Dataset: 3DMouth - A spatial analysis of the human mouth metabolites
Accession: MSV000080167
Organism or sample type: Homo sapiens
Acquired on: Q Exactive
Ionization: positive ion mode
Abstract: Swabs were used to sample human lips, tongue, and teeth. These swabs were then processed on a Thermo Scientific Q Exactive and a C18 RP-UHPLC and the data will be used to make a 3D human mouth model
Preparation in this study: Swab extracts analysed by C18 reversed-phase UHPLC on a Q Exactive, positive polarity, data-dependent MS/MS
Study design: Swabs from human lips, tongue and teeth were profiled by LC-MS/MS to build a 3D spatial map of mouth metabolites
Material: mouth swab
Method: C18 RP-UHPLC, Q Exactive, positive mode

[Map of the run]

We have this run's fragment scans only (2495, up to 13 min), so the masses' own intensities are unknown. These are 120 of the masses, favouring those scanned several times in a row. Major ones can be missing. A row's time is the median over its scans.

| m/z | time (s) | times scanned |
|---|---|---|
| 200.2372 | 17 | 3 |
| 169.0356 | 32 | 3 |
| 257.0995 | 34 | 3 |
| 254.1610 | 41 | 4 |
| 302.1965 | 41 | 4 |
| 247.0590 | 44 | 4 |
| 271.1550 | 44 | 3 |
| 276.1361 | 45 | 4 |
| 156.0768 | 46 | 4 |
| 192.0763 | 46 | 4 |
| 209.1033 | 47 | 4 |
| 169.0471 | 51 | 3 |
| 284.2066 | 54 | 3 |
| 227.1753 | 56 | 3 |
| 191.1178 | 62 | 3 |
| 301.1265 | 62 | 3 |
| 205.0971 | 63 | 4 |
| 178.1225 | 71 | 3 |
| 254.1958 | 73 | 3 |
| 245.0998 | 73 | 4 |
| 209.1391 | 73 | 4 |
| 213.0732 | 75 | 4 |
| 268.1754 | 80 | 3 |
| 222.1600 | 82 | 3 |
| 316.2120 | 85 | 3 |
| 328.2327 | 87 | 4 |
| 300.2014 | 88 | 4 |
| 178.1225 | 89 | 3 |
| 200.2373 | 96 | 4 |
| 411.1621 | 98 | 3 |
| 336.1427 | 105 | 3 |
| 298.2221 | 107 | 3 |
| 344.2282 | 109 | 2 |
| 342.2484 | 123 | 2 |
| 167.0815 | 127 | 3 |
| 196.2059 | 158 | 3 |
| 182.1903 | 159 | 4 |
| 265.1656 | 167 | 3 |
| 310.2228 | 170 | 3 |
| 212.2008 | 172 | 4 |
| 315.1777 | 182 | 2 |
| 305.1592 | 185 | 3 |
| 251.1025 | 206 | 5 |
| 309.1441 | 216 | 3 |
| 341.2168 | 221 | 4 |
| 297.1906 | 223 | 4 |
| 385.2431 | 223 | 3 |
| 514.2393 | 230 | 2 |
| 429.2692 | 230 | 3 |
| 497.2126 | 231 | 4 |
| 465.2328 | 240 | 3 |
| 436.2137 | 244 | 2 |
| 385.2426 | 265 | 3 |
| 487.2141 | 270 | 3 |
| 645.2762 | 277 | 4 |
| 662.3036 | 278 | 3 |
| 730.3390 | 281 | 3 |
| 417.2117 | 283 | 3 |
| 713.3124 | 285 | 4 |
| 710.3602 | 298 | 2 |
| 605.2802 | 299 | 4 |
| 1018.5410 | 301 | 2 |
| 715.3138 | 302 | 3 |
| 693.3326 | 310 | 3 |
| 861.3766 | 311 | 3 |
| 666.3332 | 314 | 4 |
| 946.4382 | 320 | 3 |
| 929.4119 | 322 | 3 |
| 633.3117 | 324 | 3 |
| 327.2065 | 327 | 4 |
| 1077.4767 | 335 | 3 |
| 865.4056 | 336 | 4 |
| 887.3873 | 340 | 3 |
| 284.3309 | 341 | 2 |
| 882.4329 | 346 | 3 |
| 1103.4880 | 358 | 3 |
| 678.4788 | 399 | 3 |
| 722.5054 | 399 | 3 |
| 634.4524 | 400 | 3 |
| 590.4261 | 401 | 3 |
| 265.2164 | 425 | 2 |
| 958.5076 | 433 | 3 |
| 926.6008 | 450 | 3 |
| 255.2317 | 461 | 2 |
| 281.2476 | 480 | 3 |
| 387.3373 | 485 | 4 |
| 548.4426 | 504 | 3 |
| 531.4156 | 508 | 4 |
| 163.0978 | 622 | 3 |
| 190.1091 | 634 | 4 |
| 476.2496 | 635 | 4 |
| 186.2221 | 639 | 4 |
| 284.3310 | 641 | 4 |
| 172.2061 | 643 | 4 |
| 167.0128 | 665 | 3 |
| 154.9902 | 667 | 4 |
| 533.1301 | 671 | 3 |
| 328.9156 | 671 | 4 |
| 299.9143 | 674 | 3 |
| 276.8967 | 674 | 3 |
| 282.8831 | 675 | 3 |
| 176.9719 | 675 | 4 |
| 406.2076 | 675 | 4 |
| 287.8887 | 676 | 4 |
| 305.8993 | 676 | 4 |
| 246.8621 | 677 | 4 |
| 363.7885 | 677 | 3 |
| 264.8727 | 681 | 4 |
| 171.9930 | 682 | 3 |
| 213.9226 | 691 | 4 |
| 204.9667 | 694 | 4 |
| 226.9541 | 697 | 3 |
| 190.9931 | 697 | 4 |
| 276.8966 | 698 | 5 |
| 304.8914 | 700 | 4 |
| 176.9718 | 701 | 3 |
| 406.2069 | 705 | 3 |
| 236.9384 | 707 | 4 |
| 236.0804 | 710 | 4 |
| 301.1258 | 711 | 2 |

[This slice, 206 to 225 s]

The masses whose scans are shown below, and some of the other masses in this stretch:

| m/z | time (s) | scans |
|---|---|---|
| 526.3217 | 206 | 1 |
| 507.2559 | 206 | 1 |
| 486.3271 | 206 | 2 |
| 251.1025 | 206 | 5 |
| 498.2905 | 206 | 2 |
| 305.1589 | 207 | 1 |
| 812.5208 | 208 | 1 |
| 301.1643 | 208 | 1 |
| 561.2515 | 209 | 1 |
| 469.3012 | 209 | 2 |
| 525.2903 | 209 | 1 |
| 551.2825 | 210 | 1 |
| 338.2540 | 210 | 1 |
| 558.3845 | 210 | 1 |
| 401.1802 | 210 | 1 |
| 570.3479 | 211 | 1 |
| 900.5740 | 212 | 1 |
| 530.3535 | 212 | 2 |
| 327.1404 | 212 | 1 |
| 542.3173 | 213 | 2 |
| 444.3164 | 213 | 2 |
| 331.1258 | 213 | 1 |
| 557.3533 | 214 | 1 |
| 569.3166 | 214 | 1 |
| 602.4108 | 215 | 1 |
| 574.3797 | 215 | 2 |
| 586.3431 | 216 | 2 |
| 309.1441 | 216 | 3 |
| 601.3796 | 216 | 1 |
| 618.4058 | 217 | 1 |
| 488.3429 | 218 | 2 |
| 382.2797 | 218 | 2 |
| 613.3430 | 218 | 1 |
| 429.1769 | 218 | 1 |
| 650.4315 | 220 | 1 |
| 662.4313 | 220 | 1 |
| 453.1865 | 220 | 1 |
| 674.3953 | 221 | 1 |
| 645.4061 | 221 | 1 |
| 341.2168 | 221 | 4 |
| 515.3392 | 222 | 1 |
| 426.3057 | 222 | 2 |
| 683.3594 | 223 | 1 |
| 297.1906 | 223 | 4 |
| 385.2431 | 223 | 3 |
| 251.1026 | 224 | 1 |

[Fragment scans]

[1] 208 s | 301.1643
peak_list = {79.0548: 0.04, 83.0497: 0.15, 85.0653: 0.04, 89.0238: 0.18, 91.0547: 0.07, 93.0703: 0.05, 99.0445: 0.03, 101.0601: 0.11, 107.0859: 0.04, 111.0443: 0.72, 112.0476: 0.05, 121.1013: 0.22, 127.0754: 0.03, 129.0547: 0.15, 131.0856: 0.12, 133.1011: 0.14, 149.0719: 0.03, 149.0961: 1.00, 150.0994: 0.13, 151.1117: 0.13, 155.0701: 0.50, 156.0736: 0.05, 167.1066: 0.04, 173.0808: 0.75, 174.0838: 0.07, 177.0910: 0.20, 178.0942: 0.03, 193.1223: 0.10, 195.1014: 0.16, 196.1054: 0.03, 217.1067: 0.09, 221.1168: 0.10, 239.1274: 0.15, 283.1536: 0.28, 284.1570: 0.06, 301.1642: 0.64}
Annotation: Best ion formula, uncertain: C15H25O6+.
Peak formulas, by exact mass:
301.1642 C15H25O6+ (precursor)
283.1536 C15H23O5+ (loss of H2O)
239.1274 C13H19O4+ (loss of C2H6O2)
221.1168 C13H17O3+
217.1067 C10H17O5+ (loss of C5H8O)
195.1014 C11H15O3+
193.1223 C12H17O2+
151.1117 C10H15O+
149.0961 C10H13O+
131.0856 C10H11+
129.0547 C6H9O3+
121.1013 C9H13+
111.0443 C6H7O2+
107.0859 C8H11+
101.0601 C5H9O2+
93.0703 C7H9+
91.0547 C7H7+
89.0238 C3H5O3+
83.0497 C5H7O+

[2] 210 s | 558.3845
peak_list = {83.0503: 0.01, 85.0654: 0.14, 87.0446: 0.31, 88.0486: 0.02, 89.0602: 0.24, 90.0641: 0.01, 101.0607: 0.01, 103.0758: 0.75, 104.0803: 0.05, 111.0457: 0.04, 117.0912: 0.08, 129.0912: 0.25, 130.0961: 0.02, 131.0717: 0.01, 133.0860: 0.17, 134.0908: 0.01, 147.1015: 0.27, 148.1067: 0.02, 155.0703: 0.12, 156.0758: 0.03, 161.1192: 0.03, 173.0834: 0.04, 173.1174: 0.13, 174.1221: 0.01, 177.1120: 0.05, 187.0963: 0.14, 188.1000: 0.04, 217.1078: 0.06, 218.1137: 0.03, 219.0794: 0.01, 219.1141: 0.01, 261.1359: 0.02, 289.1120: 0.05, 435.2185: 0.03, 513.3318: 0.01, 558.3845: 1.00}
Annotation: Likely formula C26H52O11 ([M+NH4]+, ion C26H56NO11+). This scan alone may not settle the call.
Peak formulas, by exact mass:
558.3845 C26H56NO11+ (precursor)
289.1120 C9H21O10+
217.1078 C10H17O5+
187.0963 C9H15O4+
177.1120 C8H17O4+
173.1174 C9H17O3+
147.1015 C7H15O3+
129.0912 C7H13O2+
117.0912 C6H13O2+
103.0758 C5H11O2+
89.0602 C4H9O2+
87.0446 C4H7O2+
85.0654 C5H9O+
Ranked candidates:
COCCOCCOCCOCCOCCOCCOCCOCCOCCCCC(=O)OC(C)(C)C as [M+NH4]+ (in silico) 6%
CCCNCCOCCOCCOCCOCCOCCOCCOCCOCCOCCOCCOC as [M+H]+ 5%
none of these 89%

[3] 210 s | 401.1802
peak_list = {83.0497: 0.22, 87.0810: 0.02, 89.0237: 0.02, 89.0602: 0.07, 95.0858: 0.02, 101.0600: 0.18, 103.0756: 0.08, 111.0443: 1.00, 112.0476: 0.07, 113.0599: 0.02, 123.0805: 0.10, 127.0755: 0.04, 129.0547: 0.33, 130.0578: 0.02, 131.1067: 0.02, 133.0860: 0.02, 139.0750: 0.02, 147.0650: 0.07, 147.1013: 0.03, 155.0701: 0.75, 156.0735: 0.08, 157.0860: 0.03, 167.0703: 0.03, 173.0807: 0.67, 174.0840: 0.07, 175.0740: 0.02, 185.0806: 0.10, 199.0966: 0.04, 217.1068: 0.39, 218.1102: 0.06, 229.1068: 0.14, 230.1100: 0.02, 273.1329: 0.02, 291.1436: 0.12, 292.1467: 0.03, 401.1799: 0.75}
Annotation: Likely magnesium adduct ion: MgC13H33N2O8S+.

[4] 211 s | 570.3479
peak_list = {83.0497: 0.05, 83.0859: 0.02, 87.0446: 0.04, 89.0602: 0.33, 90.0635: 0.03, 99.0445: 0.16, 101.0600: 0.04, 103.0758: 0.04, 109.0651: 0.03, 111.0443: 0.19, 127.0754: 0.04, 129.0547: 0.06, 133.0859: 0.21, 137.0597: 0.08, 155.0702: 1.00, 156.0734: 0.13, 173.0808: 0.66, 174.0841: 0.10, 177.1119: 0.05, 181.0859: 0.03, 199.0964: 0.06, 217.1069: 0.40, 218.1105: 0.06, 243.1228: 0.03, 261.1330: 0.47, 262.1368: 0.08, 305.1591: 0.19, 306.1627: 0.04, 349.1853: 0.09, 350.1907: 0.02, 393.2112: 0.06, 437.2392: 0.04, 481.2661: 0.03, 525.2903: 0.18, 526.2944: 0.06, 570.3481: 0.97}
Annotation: Losses from the precursor: C2H7N to 525.2903. Ranked ion formulas (unconfirmed): C26H52NO12+, score 0.72. Under C26H52NO12+: fragments: 525.2903 C24H45O12+, 393.2112 C18H33O9+, 349.1853 C16H29O8+, 305.1591 C14H25O7+, 261.1330 C12H21O6+, 217.1069 C10H17O5+, 199.0964 C10H15O4+, 177.1119 C8H17O4+, 137.0597 C8H9O2+, 129.0547 C6H9O3+, 127.0754 C7H11O2+, 111.0443 C6H7O2+, 101.0600 C5H9O2+, 99.0445 C5H7O2+, 89.0602 C4H9O2+, 87.0446 C4H7O2+, 83.0497 C5H7O+. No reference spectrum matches.

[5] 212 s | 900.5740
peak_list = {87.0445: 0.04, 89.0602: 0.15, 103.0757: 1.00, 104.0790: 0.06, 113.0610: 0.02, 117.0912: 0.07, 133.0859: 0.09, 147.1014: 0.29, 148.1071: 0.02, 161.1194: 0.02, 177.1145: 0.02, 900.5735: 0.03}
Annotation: Likely formula C40H82O20 ([M+NH4]+, ion C40H86NO20+).
Peak formulas, by exact mass:
900.5735 C40H86NO20+ (precursor)
147.1014 C7H15O3+
117.0912 C6H13O2+
103.0757 C5H11O2+
89.0602 C4H9O2+
87.0445 C4H7O2+
Ranked candidates for C40H82O20 [M+NH4]+:
COCCOCCOCCOCCOCCOCCOCCOCCOCCOCCOCCOCCOCCOCCOCCOCCOCCOCCOCCOC (in silico) 17%
none of these 83%

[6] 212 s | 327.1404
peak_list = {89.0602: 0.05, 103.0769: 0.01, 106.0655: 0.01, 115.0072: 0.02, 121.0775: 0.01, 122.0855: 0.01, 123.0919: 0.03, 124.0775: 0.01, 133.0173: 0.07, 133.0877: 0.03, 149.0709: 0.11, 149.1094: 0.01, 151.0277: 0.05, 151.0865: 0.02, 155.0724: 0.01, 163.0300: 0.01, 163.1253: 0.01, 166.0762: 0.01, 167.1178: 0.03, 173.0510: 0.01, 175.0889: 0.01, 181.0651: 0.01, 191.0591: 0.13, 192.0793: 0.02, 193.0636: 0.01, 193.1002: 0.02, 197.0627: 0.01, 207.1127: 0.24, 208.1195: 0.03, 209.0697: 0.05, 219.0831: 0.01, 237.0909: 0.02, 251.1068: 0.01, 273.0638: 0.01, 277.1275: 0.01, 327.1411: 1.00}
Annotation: Likely calcium adduct ion: CaC14H27N2O2S+.

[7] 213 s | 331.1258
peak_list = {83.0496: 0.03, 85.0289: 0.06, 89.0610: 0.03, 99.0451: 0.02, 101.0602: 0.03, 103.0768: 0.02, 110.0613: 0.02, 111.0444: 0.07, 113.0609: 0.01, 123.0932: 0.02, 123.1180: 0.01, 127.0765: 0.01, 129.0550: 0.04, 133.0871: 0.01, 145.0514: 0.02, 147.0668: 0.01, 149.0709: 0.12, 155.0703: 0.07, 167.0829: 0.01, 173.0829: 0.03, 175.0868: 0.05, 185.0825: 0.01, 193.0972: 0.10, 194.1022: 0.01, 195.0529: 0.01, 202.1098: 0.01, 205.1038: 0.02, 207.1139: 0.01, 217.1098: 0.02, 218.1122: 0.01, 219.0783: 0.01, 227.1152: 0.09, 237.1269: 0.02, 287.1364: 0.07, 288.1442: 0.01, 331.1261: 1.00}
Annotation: Likely formula C15H20N2O5 ([M+Na]+, ion C15H20N2NaO5+). This ion alone may not settle the call.
Peak formulas, by exact mass:
331.1261 C15H20N2NaO5+ (precursor)
287.1364 C14H20N2NaO3+ (loss of CO2)
227.1152 C12H16N2NaO+
217.1098 C13H15NO2+•
195.0529 C10H8N2NaO+
193.0972 C10H13N2O2+
175.0868 C10H11N2O+
149.0709 C8H9N2O+
129.0550 C6H9O3+
127.0765 C7H11O2+
123.1180 C9H15+
113.0609 C6H9O2+
111.0444 C6H7O2+
110.0613 C6H8NO+
101.0602 C5H9O2+
99.0451 C5H7O2+
85.0289 C4H5O2+
83.0496 C5H7O+

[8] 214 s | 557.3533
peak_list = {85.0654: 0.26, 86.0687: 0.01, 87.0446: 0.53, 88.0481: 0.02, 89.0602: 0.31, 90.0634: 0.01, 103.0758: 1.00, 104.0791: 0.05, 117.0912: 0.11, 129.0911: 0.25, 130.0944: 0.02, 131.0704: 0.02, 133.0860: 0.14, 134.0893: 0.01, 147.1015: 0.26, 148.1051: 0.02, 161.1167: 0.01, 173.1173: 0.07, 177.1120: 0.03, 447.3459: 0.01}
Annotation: [M+H]+ of C26H52O12; best candidate, uncertain: C=CCOCCOCCOCCOCCOCCOCCOCCOCCOCCOCCOCCOC. Class: Organooxygen compounds.
Peak formulas, by exact mass:
173.1173 C9H17O3+
147.1015 C7H15O3+
129.0911 C7H13O2+
117.0912 C6H13O2+
103.0758 C5H11O2+
89.0602 C4H9O2+
87.0446 C4H7O2+
85.0654 C5H9O+
Ranked candidates for C26H52O12 [M+H]+:
C=CCOCCOCCOCCOCCOCCOCCOCCOCCOCCOCCOCCOC 61%
COCCOCCOCCOCCOCCOCCOCCOCCOCCOCCOC1CCCCO1 6%
C=COCCCOCCOCCOCCOCCOCCOCCOCCOCCOCCOCCOC 3%
none of these 30%

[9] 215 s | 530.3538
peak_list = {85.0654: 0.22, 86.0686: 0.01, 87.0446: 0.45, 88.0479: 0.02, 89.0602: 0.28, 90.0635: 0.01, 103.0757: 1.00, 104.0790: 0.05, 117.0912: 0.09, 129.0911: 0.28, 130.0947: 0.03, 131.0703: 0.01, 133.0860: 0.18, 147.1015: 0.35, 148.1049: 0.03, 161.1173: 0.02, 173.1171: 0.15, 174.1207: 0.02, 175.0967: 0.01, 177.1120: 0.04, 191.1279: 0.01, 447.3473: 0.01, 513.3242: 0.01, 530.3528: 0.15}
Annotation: [M+NH4]+ of C24H48O11; best candidate, uncertain: C=CCOCCOCCOCCOCCOCCOCCOCCOCCOCCOCCOC. Class: Organooxygen compounds.
Peak formulas, by exact mass:
530.3528 C24H52NO11+ (precursor)
173.1171 C9H17O3+
147.1015 C7H15O3+
129.0911 C7H13O2+
117.0912 C6H13O2+
103.0757 C5H11O2+
89.0602 C4H9O2+
87.0446 C4H7O2+
85.0654 C5H9O+
Ranked candidates for C24H48O11 [M+NH4]+:
C=CCOCCOCCOCCOCCOCCOCCOCCOCCOCCOCCOC 53%
C=COCCCOCCOCCOCCOCCOCCOCCOCCOCCOCCOC 3%
none of these 44%

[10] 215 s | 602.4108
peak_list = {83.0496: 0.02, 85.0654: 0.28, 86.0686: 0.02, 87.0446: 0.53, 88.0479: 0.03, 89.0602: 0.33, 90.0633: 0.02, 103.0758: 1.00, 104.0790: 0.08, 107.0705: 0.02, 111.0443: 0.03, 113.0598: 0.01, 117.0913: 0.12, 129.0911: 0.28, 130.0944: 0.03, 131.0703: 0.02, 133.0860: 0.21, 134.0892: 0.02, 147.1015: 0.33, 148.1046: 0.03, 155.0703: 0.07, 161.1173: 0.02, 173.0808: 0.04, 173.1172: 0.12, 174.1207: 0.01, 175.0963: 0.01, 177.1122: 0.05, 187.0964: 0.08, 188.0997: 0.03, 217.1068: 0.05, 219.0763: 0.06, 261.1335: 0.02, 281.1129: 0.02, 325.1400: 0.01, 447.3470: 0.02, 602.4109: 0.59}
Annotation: Best ion formula, uncertain: C28H60NO12+.
Peak formulas, by exact mass:
602.4109 C28H60NO12+ (precursor)
217.1068 C10H17O5+
187.0964 C9H15O4+
177.1122 C8H17O4+
173.1172 C9H17O3+
147.1015 C7H15O3+
129.0911 C7H13O2+
117.0913 C6H13O2+
103.0758 C5H11O2+
89.0602 C4H9O2+
87.0446 C4H7O2+
85.0654 C5H9O+
Ranked candidates for C28H56O12 [M+NH4]+:
C=CCOCCOCCOCCOCCOCCOCCOCCOCCOCCOCCOCCOC(C)C 11%
none of these 89%

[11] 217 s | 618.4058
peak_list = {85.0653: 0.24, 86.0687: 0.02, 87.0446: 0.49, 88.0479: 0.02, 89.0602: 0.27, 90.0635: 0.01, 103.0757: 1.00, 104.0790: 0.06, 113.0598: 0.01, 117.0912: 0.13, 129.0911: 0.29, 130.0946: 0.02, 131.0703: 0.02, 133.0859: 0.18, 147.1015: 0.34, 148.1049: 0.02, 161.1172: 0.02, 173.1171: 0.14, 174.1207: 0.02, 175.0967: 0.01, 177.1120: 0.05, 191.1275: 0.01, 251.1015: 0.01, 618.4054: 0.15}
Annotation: [M+NH4]+ of C28H56O13; best candidate, uncertain: C=CCOCCOCCOCCOCCOCCOCCOCCOCCOCCOCCOCCOCCOC. Class: Organooxygen compounds.
Peak formulas, by exact mass:
618.4054 C28H60NO13+ (precursor)
177.1120 C8H17O4+
173.1171 C9H17O3+
147.1015 C7H15O3+
129.0911 C7H13O2+
117.0912 C6H13O2+
103.0757 C5H11O2+
89.0602 C4H9O2+
87.0446 C4H7O2+
85.0653 C5H9O+
Ranked candidates for C28H56O13 [M+NH4]+:
C=CCOCCOCCOCCOCCOCCOCCOCCOCCOCCOCCOCCOCCOC 58%
COCCOCCOCCOCCOCCOCCOCCOCCOCCOCCOCCOC1CCCCO1 5%
C=COCCCOCCOCCOCCOCCOCCOCCOCCOCCOCCOCCOCCOC 3%
none of these 34%

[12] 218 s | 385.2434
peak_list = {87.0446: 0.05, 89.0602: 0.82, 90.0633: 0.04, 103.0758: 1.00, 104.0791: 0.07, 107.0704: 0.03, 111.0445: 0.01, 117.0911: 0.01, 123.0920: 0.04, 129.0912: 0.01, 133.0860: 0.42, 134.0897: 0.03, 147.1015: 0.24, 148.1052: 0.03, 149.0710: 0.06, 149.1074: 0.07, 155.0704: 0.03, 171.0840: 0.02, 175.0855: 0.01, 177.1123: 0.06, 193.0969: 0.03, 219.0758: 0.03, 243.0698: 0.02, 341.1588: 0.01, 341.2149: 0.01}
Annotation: [M+H]+ of C17H36O9; best candidate, uncertain: COCCOCCOCCOCCOCCOCCOCCOCCO. Class: Organooxygen compounds.
Peak formulas, by exact mass:
177.1123 C8H17O4+
147.1015 C7H15O3+
103.0758 C5H11O2+
89.0602 C4H9O2+
87.0446 C4H7O2+
Ranked candidates for C17H36O9 [M+H]+:
COCCOCCOCCOCCOCCOCCOCCOCCO 53%
none of these 47%

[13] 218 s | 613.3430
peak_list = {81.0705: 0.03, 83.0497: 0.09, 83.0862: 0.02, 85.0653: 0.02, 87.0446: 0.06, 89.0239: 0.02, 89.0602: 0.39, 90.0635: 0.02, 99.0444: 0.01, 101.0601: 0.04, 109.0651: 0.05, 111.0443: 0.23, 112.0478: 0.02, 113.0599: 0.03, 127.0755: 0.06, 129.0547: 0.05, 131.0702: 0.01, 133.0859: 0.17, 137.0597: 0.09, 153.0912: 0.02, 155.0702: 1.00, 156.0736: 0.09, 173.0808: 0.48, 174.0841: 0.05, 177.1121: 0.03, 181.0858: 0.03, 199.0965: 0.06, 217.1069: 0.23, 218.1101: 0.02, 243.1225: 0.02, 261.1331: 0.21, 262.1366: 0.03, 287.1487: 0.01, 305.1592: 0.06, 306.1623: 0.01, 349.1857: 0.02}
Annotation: Best ion formula, uncertain: C28H53O14+.
Peak formulas, by exact mass:
305.1592 C14H25O7+
261.1331 C12H21O6+
217.1069 C10H17O5+
199.0965 C10H15O4+
137.0597 C8H9O2+
129.0547 C6H9O3+
127.0755 C7H11O2+
111.0443 C6H7O2+
109.0651 C7H9O+
101.0601 C5H9O2+
89.0602 C4H9O2+
87.0446 C4H7O2+
83.0497 C5H7O+

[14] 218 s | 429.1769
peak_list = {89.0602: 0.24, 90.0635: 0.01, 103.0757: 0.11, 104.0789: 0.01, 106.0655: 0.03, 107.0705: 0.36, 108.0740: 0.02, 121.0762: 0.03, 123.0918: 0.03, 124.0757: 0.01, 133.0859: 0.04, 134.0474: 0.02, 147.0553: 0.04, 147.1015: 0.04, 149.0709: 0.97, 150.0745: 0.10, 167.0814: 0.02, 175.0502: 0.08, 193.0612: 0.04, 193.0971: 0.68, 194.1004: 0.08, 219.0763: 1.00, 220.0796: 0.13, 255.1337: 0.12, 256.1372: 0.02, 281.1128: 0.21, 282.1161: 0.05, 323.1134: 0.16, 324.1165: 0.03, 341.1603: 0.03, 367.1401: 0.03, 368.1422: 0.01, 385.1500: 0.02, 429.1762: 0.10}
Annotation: Best ion formula, uncertain: C21H25N4O6+.
Peak formulas, by exact mass:
429.1762 C21H25N4O6+ (precursor)
323.1134 C17H15N4O3+
281.1128 C13H17N2O5+
255.1337 C12H19N2O4+
219.0763 C11H11N2O3+
193.0971 C10H13N2O2+
193.0612 C9H9N2O3+
175.0502 C9H7N2O2+
149.0709 C8H9N2O+
147.0553 C8H7N2O+
107.0705 C4H11O3+
103.0757 C5H11O2+
Ranked candidates for C21H24N4O6 [M+H]+:
Cc1ccc(NC(=O)Nc2ccc(C)c(NC(=O)OCCOCCO)c2)cc1N=C=O (in silico) 14%
none of these 86%

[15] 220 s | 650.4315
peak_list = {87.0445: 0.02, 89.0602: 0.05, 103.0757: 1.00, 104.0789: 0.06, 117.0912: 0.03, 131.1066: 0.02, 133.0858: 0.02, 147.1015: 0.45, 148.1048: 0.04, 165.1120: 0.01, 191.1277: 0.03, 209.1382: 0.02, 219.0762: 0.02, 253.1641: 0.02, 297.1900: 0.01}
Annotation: Likely formula C29H60O14 ([M+NH4]+, ion C29H64NO14+).
Peak formulas, by exact mass:
147.1015 C7H15O3+
103.0757 C5H11O2+
89.0602 C4H9O2+
Ranked candidates for C29H60O14 [M+NH4]+:
CCOCCOCCOCCOCCOCCOCCOCCOCCOCCOCCOCCOCCOCCOC 23%
none of these 77%

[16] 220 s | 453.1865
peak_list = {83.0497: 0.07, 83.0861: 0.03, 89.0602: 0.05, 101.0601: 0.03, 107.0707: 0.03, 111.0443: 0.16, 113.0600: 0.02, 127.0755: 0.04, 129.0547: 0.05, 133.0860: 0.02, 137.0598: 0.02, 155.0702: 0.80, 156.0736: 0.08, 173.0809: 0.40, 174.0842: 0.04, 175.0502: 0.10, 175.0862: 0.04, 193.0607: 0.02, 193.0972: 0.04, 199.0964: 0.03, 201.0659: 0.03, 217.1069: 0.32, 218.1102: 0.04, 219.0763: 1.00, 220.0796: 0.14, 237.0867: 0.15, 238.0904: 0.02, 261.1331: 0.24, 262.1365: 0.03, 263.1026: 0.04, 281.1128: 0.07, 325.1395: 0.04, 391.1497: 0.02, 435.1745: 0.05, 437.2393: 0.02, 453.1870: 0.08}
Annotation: Ranked ion formulas (unconfirmed): C21H29N2O9+, score 0.79. Top candidate: [M+H]+ of C21H28N2O9. Under C21H29N2O9+: assigned product ions: 281.1128 C13H17N2O5+, 263.1026 C13H15N2O4+, 261.1331 C12H21O6+, 237.0867 C11H13N2O4+, 219.0763 C11H11N2O3+, 217.1069 C10H17O5+, 193.0972 C10H13N2O2+, 175.0502 C9H7N2O2+, 129.0547 C6H9O3+, 127.0755 C7H11O2+, 111.0443 C6H7O2+, 89.0602 C4H9O2+, 83.0497 C5H7O+. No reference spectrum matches.

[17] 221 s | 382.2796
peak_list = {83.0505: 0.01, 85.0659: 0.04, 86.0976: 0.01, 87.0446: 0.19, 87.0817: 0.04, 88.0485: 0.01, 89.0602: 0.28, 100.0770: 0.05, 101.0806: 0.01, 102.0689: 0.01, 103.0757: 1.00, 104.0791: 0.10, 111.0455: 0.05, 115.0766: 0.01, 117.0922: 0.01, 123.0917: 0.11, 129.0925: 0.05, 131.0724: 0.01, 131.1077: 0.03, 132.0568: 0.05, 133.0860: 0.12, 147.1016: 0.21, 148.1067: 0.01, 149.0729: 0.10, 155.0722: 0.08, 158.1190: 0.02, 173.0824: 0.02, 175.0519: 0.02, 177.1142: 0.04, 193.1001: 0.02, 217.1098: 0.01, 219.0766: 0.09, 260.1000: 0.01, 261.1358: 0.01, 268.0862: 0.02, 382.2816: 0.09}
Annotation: Best ion formula, uncertain: C18H40NO7+. This scan alone may not settle the call.
Peak formulas, by exact mass:
382.2816 C18H40NO7+ (precursor)
147.1016 C7H15O3+
103.0757 C5H11O2+
100.0770 C5H10NO+
89.0602 C4H9O2+
87.0446 C4H7O2+
85.0659 C5H9O+

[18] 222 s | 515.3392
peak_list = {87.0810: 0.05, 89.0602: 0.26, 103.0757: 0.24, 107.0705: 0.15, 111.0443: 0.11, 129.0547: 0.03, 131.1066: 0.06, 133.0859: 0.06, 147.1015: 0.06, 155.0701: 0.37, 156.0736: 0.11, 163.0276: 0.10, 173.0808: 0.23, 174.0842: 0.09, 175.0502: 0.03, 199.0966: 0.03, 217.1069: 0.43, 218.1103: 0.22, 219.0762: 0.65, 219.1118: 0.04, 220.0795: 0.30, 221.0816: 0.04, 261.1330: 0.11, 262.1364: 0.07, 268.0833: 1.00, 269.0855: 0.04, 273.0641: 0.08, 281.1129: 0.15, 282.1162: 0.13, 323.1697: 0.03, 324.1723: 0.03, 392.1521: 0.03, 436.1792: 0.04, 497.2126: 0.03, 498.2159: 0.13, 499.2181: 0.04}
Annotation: Best ion formula, uncertain: C24H51O11+. Some main peaks are unassigned, so the spectrum may be mixed.

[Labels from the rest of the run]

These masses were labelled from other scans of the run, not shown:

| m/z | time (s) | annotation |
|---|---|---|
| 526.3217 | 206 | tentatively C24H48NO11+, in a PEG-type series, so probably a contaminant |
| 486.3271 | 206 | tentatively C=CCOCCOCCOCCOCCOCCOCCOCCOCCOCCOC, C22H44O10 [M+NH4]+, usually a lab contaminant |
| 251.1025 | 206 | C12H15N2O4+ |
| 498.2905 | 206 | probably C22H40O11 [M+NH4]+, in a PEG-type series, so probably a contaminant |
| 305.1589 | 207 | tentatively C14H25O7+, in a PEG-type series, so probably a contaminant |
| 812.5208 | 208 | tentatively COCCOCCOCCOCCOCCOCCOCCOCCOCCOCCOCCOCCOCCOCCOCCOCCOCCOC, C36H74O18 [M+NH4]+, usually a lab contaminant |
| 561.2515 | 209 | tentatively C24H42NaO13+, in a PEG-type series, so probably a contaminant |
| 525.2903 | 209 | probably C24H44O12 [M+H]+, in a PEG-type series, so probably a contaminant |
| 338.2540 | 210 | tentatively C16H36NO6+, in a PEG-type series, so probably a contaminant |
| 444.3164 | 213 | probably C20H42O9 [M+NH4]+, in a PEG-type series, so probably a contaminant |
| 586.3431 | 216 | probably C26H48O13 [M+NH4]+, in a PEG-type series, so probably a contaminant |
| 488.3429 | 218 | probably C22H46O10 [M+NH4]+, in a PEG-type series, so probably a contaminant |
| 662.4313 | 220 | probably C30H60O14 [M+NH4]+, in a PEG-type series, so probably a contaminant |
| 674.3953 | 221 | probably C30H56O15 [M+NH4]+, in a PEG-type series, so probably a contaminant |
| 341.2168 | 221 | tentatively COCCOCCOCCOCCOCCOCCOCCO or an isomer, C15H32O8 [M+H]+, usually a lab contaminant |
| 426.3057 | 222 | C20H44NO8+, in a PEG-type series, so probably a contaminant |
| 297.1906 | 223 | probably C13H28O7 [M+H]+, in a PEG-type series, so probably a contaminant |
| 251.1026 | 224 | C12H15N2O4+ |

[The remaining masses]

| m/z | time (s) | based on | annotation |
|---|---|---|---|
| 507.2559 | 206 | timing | probably [M+K]+ of the molecule that gives 486.3271 (tentatively C=CCOCCOCCOCCOCCOCCOCCOCCOCCOCCOC), usually a lab contaminant |
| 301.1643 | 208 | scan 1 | tentatively C15H25O6+ |
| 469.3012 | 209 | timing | probably [M+H]+ of the molecule that gives 486.3271 (tentatively C=CCOCCOCCOCCOCCOCCOCCOCCOCCOCCOC), usually a lab contaminant |
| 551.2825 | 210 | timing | probably [M+K]+ of the molecule that gives 530.3535 (tentatively C=CCOCCOCCOCCOCCOCCOCCOCCOCCOCCOCCOC), usually a lab contaminant |
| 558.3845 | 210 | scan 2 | probably C26H52O11 [M+NH4]+, in a PEG-type series, so probably a contaminant |
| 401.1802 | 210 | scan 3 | probably a magnesium adduct ion |
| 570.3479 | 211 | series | probably an ethoxylated polymer, in a series with steps of C2H4O |
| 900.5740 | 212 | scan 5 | probably C40H82O20 [M+NH4]+ |
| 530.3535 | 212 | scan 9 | tentatively C=CCOCCOCCOCCOCCOCCOCCOCCOCCOCCOCCOC, C24H48O11 [M+NH4]+, usually a lab contaminant |
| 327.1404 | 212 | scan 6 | probably a calcium adduct ion |
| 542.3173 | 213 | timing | probably [M+NH4]+ of the molecule that gives 525.2903 (C24H44O12), in a PEG-type series, so probably a contaminant |
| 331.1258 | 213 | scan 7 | probably C15H20N2O5 [M+Na]+ |
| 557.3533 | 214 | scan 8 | tentatively C=CCOCCOCCOCCOCCOCCOCCOCCOCCOCCOCCOCCOC, C26H52O12 [M+H]+, usually a lab contaminant |
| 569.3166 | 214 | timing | probably [M+H]+ of the molecule that gives 586.3431 (C26H48O13), in a PEG-type series, so probably a contaminant |
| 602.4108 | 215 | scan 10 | tentatively C28H60NO12+, in a PEG-type series, so probably a contaminant |
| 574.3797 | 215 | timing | probably [M+NH4]+ of the molecule that gives 557.3533 (tentatively C=CCOCCOCCOCCOCCOCCOCCOCCOCCOCCOCCOCCOC), usually a lab contaminant |
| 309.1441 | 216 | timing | probably [M+H]+ of the molecule that gives 331.1258 (C15H20N2O5) |
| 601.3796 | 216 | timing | probably [M+H]+ of the molecule that gives 618.4058 (tentatively C=CCOCCOCCOCCOCCOCCOCCOCCOCCOCCOCCOCCOCCOC), usually a lab contaminant |
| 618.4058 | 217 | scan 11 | tentatively C=CCOCCOCCOCCOCCOCCOCCOCCOCCOCCOCCOCCOCCOC, C28H56O13 [M+NH4]+, usually a lab contaminant |
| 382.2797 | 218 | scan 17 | tentatively C18H40NO7+, in a PEG-type series, so probably a contaminant |
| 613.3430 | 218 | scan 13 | tentatively C28H53O14+, in a PEG-type series, so probably a contaminant |
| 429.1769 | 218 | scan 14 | tentatively C21H25N4O6+ |
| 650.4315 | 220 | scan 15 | probably C29H60O14 [M+NH4]+, in a PEG-type series, so probably a contaminant |
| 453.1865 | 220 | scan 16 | unknown |
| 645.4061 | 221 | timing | probably [M+H]+ of the molecule that gives 662.4313 (C30H60O14), in a PEG-type series, so probably a contaminant |
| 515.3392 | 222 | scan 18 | tentatively C24H51O11+ (the spectrum may be mixed) |
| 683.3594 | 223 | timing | probably [M+K]+ of the molecule that gives 662.4313 (C30H60O14), in a PEG-type series, so probably a contaminant |
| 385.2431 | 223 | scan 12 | tentatively COCCOCCOCCOCCOCCOCCOCCOCCO, C17H36O9 [M+H]+, usually a lab contaminant |

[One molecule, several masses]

- At 206 s, 3 masses probably come from one molecule, tentatively C=CCOCCOCCOCCOCCOCCOCCOCCOCCOCCOC (C22H44O10), usually a lab contaminant: 486.3271 [M+NH4]+, 469.3012 [M+H]+ and 507.2559 [M+K]+.
- At 209 s, 2 masses probably come from one molecule, C24H44O12, in a PEG-type series, so probably a contaminant: 525.2903 [M+H]+ and 542.3173 [M+NH4]+.
- At 212 s, 2 masses probably come from one molecule, tentatively C=CCOCCOCCOCCOCCOCCOCCOCCOCCOCCOCCOC (C24H48O11), usually a lab contaminant: 530.3535 [M+NH4]+ and 551.2825 [M+K]+.
- At 213 s, 2 masses probably come from one molecule, C15H20N2O5: 331.1258 [M+Na]+ and 309.1441 [M+H]+.
- At 214 s, 2 masses probably come from one molecule, tentatively C=CCOCCOCCOCCOCCOCCOCCOCCOCCOCCOCCOCCOC (C26H52O12), usually a lab contaminant: 557.3533 [M+H]+ and 574.3797 [M+NH4]+.
- At 216 s, 2 masses probably come from one molecule, C26H48O13, in a PEG-type series, so probably a contaminant: 586.3431 [M+NH4]+ and 569.3166 [M+H]+.
- At 217 s, 2 masses probably come from one molecule, tentatively C=CCOCCOCCOCCOCCOCCOCCOCCOCCOCCOCCOCCOCCOC (C28H56O13), usually a lab contaminant: 618.4058 [M+NH4]+ and 601.3796 [M+H]+.
- At 220 s, 3 masses probably come from one molecule, C30H60O14, in a PEG-type series, so probably a contaminant: 662.4313 [M+NH4]+, 645.4061 [M+H]+ and 683.3594 [M+K]+.